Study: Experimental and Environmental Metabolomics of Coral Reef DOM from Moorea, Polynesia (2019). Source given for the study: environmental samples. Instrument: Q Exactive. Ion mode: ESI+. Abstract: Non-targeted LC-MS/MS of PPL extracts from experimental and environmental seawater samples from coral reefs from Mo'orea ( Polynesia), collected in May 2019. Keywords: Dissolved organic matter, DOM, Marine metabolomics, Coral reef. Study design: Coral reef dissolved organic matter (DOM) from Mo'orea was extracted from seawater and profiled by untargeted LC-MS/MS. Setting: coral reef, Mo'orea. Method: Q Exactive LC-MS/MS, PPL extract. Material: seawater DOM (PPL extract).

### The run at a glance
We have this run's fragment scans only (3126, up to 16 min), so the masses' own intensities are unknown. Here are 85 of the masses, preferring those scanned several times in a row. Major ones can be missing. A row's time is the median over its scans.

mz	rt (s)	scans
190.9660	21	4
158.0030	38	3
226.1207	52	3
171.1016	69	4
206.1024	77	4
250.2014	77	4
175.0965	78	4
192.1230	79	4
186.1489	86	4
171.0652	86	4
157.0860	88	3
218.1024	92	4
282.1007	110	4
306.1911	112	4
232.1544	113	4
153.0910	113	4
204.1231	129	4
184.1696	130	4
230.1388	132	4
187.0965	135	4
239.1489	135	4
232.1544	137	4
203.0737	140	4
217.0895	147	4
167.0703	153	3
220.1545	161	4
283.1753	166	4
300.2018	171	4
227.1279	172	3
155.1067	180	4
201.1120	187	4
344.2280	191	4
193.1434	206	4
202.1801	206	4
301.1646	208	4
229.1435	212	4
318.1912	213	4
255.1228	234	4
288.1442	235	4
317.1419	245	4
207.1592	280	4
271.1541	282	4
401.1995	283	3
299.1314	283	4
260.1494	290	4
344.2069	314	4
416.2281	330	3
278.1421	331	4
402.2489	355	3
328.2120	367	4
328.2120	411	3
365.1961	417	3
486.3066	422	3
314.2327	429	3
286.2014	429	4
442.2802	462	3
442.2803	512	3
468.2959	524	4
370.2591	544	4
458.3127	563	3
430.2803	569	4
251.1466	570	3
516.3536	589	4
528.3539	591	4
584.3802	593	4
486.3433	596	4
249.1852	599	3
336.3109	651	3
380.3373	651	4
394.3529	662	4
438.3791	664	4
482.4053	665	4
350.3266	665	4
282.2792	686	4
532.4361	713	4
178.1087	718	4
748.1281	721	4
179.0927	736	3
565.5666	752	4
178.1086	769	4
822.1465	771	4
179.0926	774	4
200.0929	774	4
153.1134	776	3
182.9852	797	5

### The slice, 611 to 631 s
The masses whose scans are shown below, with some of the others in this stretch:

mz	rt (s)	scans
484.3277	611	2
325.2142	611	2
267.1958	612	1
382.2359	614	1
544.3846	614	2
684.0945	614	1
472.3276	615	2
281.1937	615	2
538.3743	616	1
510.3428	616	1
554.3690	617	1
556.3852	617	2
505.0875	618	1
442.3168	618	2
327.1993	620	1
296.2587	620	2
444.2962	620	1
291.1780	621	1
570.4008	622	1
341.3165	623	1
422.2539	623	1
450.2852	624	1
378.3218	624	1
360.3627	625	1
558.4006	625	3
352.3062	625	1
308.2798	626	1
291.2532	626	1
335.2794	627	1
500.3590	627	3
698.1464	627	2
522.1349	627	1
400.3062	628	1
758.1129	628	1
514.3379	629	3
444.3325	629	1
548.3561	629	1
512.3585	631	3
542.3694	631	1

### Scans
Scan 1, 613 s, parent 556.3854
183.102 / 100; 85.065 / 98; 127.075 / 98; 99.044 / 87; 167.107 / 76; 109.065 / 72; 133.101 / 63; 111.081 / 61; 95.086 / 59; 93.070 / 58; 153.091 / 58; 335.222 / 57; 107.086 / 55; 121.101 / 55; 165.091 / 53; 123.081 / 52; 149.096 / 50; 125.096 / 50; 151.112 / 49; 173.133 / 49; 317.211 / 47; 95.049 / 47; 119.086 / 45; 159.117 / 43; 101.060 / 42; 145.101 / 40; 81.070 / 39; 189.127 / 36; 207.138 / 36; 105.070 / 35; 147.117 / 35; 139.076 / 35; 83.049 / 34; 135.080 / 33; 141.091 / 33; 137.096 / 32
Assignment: Likely formula C30H50O8 ([M+NH4]+, ion C30H54NO8+).

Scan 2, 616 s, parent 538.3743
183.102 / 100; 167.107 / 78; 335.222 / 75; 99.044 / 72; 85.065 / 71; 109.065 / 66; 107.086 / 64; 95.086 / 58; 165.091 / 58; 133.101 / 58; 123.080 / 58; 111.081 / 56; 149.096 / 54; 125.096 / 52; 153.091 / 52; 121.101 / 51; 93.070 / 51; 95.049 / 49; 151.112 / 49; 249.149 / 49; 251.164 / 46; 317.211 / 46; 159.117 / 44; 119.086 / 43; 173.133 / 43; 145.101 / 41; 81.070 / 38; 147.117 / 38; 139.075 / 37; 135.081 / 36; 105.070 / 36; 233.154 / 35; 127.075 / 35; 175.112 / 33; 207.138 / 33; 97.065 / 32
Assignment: Likely formula C30H48O7 ([M+NH4]+, ion C30H52NO7+).

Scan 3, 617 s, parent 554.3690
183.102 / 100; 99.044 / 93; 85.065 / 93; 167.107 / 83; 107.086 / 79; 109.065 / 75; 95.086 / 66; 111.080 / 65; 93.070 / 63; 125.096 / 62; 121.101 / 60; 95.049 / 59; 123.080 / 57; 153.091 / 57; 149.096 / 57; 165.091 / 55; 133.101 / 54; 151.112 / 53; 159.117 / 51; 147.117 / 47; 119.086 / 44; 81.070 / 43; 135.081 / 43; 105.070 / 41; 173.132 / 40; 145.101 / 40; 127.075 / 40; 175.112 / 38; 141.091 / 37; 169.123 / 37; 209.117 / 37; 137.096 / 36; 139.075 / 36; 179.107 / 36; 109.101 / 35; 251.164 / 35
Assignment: Likely formula C30H48O8 ([M+NH4]+, ion C30H52NO8+).

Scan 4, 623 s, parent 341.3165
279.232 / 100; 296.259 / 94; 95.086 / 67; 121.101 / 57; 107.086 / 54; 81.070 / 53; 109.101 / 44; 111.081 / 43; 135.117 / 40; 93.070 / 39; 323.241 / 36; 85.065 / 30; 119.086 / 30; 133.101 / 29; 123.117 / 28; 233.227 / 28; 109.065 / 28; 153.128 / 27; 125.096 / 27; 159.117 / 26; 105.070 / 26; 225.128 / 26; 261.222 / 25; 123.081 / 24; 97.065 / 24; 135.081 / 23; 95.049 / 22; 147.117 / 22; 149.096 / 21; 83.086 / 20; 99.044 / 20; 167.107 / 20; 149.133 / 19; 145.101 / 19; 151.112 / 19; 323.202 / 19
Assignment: Losses from the precursor: C2H7N to 296.259. Ion formula probably C20H41N2O2+. Another ion of the same compound would help confirm this.

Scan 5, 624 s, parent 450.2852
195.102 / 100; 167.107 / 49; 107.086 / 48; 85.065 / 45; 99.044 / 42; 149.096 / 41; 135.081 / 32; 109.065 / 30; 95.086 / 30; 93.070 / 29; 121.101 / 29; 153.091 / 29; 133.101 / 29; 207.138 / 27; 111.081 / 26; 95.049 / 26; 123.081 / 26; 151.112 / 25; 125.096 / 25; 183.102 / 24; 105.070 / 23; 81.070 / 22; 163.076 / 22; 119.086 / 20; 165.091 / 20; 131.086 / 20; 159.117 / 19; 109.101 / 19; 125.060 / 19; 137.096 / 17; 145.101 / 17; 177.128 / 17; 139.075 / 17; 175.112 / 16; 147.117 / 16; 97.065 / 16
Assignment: Ion formula C25H40NO6+; adduct and structure open.

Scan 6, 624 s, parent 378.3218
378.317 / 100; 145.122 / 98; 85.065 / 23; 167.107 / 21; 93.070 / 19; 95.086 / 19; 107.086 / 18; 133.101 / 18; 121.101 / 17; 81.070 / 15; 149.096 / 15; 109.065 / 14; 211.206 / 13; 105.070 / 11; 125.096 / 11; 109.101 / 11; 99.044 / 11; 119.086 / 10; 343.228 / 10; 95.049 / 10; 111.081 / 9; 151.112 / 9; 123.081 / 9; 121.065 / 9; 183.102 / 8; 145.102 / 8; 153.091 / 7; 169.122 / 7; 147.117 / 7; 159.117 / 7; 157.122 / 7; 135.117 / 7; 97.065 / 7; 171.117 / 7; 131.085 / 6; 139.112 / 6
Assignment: Fragments with one fitting formula: 145.122 C8H17O2+, 107.086 C8H11+, 95.086 C7H11+, 93.070 C7H9+, 85.065 C5H9O+. Formula candidates: C20H44NO5+ 0.72. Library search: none.

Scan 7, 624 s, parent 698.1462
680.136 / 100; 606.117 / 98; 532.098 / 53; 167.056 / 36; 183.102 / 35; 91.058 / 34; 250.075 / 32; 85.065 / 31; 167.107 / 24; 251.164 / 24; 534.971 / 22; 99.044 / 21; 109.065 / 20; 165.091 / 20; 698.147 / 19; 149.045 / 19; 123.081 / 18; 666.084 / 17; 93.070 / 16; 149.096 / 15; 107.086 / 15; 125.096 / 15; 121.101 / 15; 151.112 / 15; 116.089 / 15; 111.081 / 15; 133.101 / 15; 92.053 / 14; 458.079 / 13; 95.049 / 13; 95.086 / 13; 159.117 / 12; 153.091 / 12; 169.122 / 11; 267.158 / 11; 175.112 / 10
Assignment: Losses from the precursor: H2O to 680.136. Ion formula probably C34H33ClNO11S+.

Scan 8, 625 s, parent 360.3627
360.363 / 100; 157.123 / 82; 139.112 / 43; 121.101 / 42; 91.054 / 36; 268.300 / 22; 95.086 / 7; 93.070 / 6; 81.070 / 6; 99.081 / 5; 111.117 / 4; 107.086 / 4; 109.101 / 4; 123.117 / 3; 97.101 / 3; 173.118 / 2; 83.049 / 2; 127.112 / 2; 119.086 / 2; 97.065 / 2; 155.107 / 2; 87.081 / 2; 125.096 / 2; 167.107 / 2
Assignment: Ion formula C25H46N+; adduct and structure open.

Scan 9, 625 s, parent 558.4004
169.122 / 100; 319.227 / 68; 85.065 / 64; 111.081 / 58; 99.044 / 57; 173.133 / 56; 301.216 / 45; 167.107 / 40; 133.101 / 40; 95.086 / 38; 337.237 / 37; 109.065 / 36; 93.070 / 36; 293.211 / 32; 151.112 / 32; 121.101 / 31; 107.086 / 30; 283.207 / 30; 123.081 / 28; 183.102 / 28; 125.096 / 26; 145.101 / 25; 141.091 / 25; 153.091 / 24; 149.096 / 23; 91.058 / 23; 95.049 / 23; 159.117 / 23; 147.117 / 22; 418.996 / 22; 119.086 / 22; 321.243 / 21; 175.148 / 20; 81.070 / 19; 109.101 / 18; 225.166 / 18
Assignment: Ion formula probably C30H56NO8+.

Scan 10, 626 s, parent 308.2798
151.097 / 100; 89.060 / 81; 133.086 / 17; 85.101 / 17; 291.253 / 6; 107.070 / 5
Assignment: Tentatively 2-[2-(2-decoxyethoxy)ethoxy]ethanol, CCCCCCCCCCOCCOCCOCCO or a related isomer (C16H34O4, [M+NH4]+).

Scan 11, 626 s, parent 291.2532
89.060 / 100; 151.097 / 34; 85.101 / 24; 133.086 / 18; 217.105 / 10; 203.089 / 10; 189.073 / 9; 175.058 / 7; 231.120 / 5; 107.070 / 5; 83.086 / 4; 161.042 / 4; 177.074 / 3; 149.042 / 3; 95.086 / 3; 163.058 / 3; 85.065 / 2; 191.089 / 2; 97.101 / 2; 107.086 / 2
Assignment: Elutes with scan 10, and the two masses fit one molecule, C16H34O4, as [M+NH4]+ there and [M+H]+ here. Tentatively 2-[2-(2-decoxyethoxy)ethoxy]ethanol, CCCCCCCCCCOCCOCCOCCO or a related isomer (C16H34O4, [M+H]+). Likely class: Organooxygen compounds.

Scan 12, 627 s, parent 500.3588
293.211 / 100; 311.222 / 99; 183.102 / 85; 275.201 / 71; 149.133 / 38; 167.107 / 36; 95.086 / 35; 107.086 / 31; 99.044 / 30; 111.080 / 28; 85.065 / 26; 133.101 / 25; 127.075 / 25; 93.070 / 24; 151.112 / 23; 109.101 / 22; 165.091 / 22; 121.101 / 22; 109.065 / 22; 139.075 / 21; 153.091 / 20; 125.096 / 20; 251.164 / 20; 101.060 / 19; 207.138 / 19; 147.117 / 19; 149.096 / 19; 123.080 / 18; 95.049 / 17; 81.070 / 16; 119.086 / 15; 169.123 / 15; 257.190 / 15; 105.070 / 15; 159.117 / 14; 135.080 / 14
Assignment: Likely formula C27H46O7 ([M+NH4]+, ion C27H50NO7+).

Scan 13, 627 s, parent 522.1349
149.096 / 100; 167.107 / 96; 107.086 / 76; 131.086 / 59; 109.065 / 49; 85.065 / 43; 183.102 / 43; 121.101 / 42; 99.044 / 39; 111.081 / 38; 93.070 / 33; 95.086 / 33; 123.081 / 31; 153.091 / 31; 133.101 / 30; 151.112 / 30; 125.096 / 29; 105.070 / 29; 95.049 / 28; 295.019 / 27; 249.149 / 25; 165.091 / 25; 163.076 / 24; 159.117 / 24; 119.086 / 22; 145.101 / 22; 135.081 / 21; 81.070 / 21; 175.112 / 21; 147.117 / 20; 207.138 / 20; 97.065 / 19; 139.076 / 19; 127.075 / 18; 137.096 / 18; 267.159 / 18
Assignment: Fragments with one fitting formula: 131.086 C10H11+, 109.065 C7H9O+, 107.086 C8H11+, 99.044 C5H7O2+, 85.065 C5H9O+. Formula candidates: C22H24N3O12+ 0.08. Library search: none.

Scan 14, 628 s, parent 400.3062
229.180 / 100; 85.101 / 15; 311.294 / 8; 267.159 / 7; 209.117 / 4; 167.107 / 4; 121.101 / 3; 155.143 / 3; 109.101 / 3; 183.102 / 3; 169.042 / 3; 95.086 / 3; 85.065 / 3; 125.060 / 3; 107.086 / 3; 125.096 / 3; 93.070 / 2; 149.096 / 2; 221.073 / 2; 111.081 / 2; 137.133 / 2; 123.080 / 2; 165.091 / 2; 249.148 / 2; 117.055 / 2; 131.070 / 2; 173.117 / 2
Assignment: Ion formula probably C22H42NO5+.

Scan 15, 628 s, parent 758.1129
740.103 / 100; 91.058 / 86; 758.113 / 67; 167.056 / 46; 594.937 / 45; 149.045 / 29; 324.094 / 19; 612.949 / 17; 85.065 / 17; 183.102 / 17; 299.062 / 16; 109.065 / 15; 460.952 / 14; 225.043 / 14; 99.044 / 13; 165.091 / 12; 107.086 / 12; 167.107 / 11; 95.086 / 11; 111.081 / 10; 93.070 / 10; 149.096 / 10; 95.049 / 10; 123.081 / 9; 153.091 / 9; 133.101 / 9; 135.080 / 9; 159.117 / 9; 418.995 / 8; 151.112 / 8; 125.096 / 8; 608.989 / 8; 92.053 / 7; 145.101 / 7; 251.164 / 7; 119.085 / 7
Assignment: Losses from the precursor: H2O to 740.103. Fragments with one fitting formula: 109.065 C7H9O+, 107.086 C8H11+, 99.044 C5H7O2+, 95.086 C7H11+, 85.065 C5H9O+. No formula scored well. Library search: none.

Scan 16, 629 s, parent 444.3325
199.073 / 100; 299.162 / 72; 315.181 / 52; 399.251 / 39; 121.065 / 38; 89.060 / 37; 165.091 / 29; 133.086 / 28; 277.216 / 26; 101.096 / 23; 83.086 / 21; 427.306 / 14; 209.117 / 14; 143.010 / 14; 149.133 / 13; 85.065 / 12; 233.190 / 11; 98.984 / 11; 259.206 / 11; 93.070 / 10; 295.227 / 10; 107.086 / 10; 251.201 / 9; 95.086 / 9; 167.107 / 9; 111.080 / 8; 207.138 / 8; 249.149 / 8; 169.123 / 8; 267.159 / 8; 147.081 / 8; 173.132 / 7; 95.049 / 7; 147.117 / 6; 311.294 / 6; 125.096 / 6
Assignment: Losses from the precursor: NH3 to 427.306. Ion formula C24H46NO6+; adduct and structure open.

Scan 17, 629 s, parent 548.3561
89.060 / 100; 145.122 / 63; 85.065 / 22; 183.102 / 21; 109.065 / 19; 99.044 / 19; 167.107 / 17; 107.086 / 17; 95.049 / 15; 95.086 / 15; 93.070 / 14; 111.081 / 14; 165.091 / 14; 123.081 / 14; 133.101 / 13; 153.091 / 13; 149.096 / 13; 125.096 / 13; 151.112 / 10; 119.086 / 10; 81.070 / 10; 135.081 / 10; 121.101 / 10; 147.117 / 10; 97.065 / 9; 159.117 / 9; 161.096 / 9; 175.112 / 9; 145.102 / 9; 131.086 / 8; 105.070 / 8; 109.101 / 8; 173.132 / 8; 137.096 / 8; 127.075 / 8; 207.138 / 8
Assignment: Ion formula C31H50NO7+; adduct and structure open. Another ion of the same compound would help confirm this.

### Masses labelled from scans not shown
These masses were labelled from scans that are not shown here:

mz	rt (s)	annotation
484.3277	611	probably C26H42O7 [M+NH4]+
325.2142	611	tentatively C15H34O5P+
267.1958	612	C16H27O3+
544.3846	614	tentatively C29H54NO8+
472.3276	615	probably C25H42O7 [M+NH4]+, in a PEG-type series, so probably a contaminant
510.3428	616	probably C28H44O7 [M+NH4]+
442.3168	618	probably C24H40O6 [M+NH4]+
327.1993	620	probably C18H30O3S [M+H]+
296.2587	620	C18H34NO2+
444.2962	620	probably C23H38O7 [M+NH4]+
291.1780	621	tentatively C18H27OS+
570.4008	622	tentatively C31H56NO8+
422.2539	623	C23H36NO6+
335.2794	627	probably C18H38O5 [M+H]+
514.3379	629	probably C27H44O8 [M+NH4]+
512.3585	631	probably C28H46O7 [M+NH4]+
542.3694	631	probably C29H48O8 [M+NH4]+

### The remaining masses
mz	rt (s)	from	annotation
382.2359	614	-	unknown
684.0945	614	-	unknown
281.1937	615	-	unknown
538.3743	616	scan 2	probably C30H48O7 [M+NH4]+
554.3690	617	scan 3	probably C30H48O8 [M+NH4]+
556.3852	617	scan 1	probably C30H50O8 [M+NH4]+
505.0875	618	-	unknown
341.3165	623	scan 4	tentatively C20H41N2O2+
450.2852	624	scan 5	C25H40NO6+
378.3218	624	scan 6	unknown
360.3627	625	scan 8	probably C25H46N+
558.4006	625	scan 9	tentatively C30H56NO8+
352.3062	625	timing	probably [M+NH4]+ of the molecule that gives 335.2794 (C18H38O5)
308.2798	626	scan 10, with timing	probably [M+NH4]+ of the molecule that gives 291.2532 (tentatively 2-[2-(2-decoxyethoxy)ethoxy]ethanol or an isomer), usually a lab contaminant
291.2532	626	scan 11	tentatively 2-[2-(2-decoxyethoxy)ethoxy]ethanol or an isomer, C16H34O4 [M+H]+, usually a lab contaminant
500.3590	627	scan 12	probably C27H46O7 [M+NH4]+
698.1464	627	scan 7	tentatively C34H33ClNO11S+
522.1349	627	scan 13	unknown
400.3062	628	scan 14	tentatively C22H42NO5+
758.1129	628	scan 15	unknown
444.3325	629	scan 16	C24H46NO6+
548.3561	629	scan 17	probably C31H50NO7+

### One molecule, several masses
- At 626 s, 2 masses probably come from one molecule, tentatively 2-[2-(2-decoxyethoxy)ethoxy]ethanol or an isomer (C16H34O4), usually a lab contaminant: 291.2532 [M+H]+ and 308.2798 [M+NH4]+.
- At 627 s, 2 masses probably come from one molecule, C18H38O5: 335.2794 [M+H]+ and 352.3062 [M+NH4]+.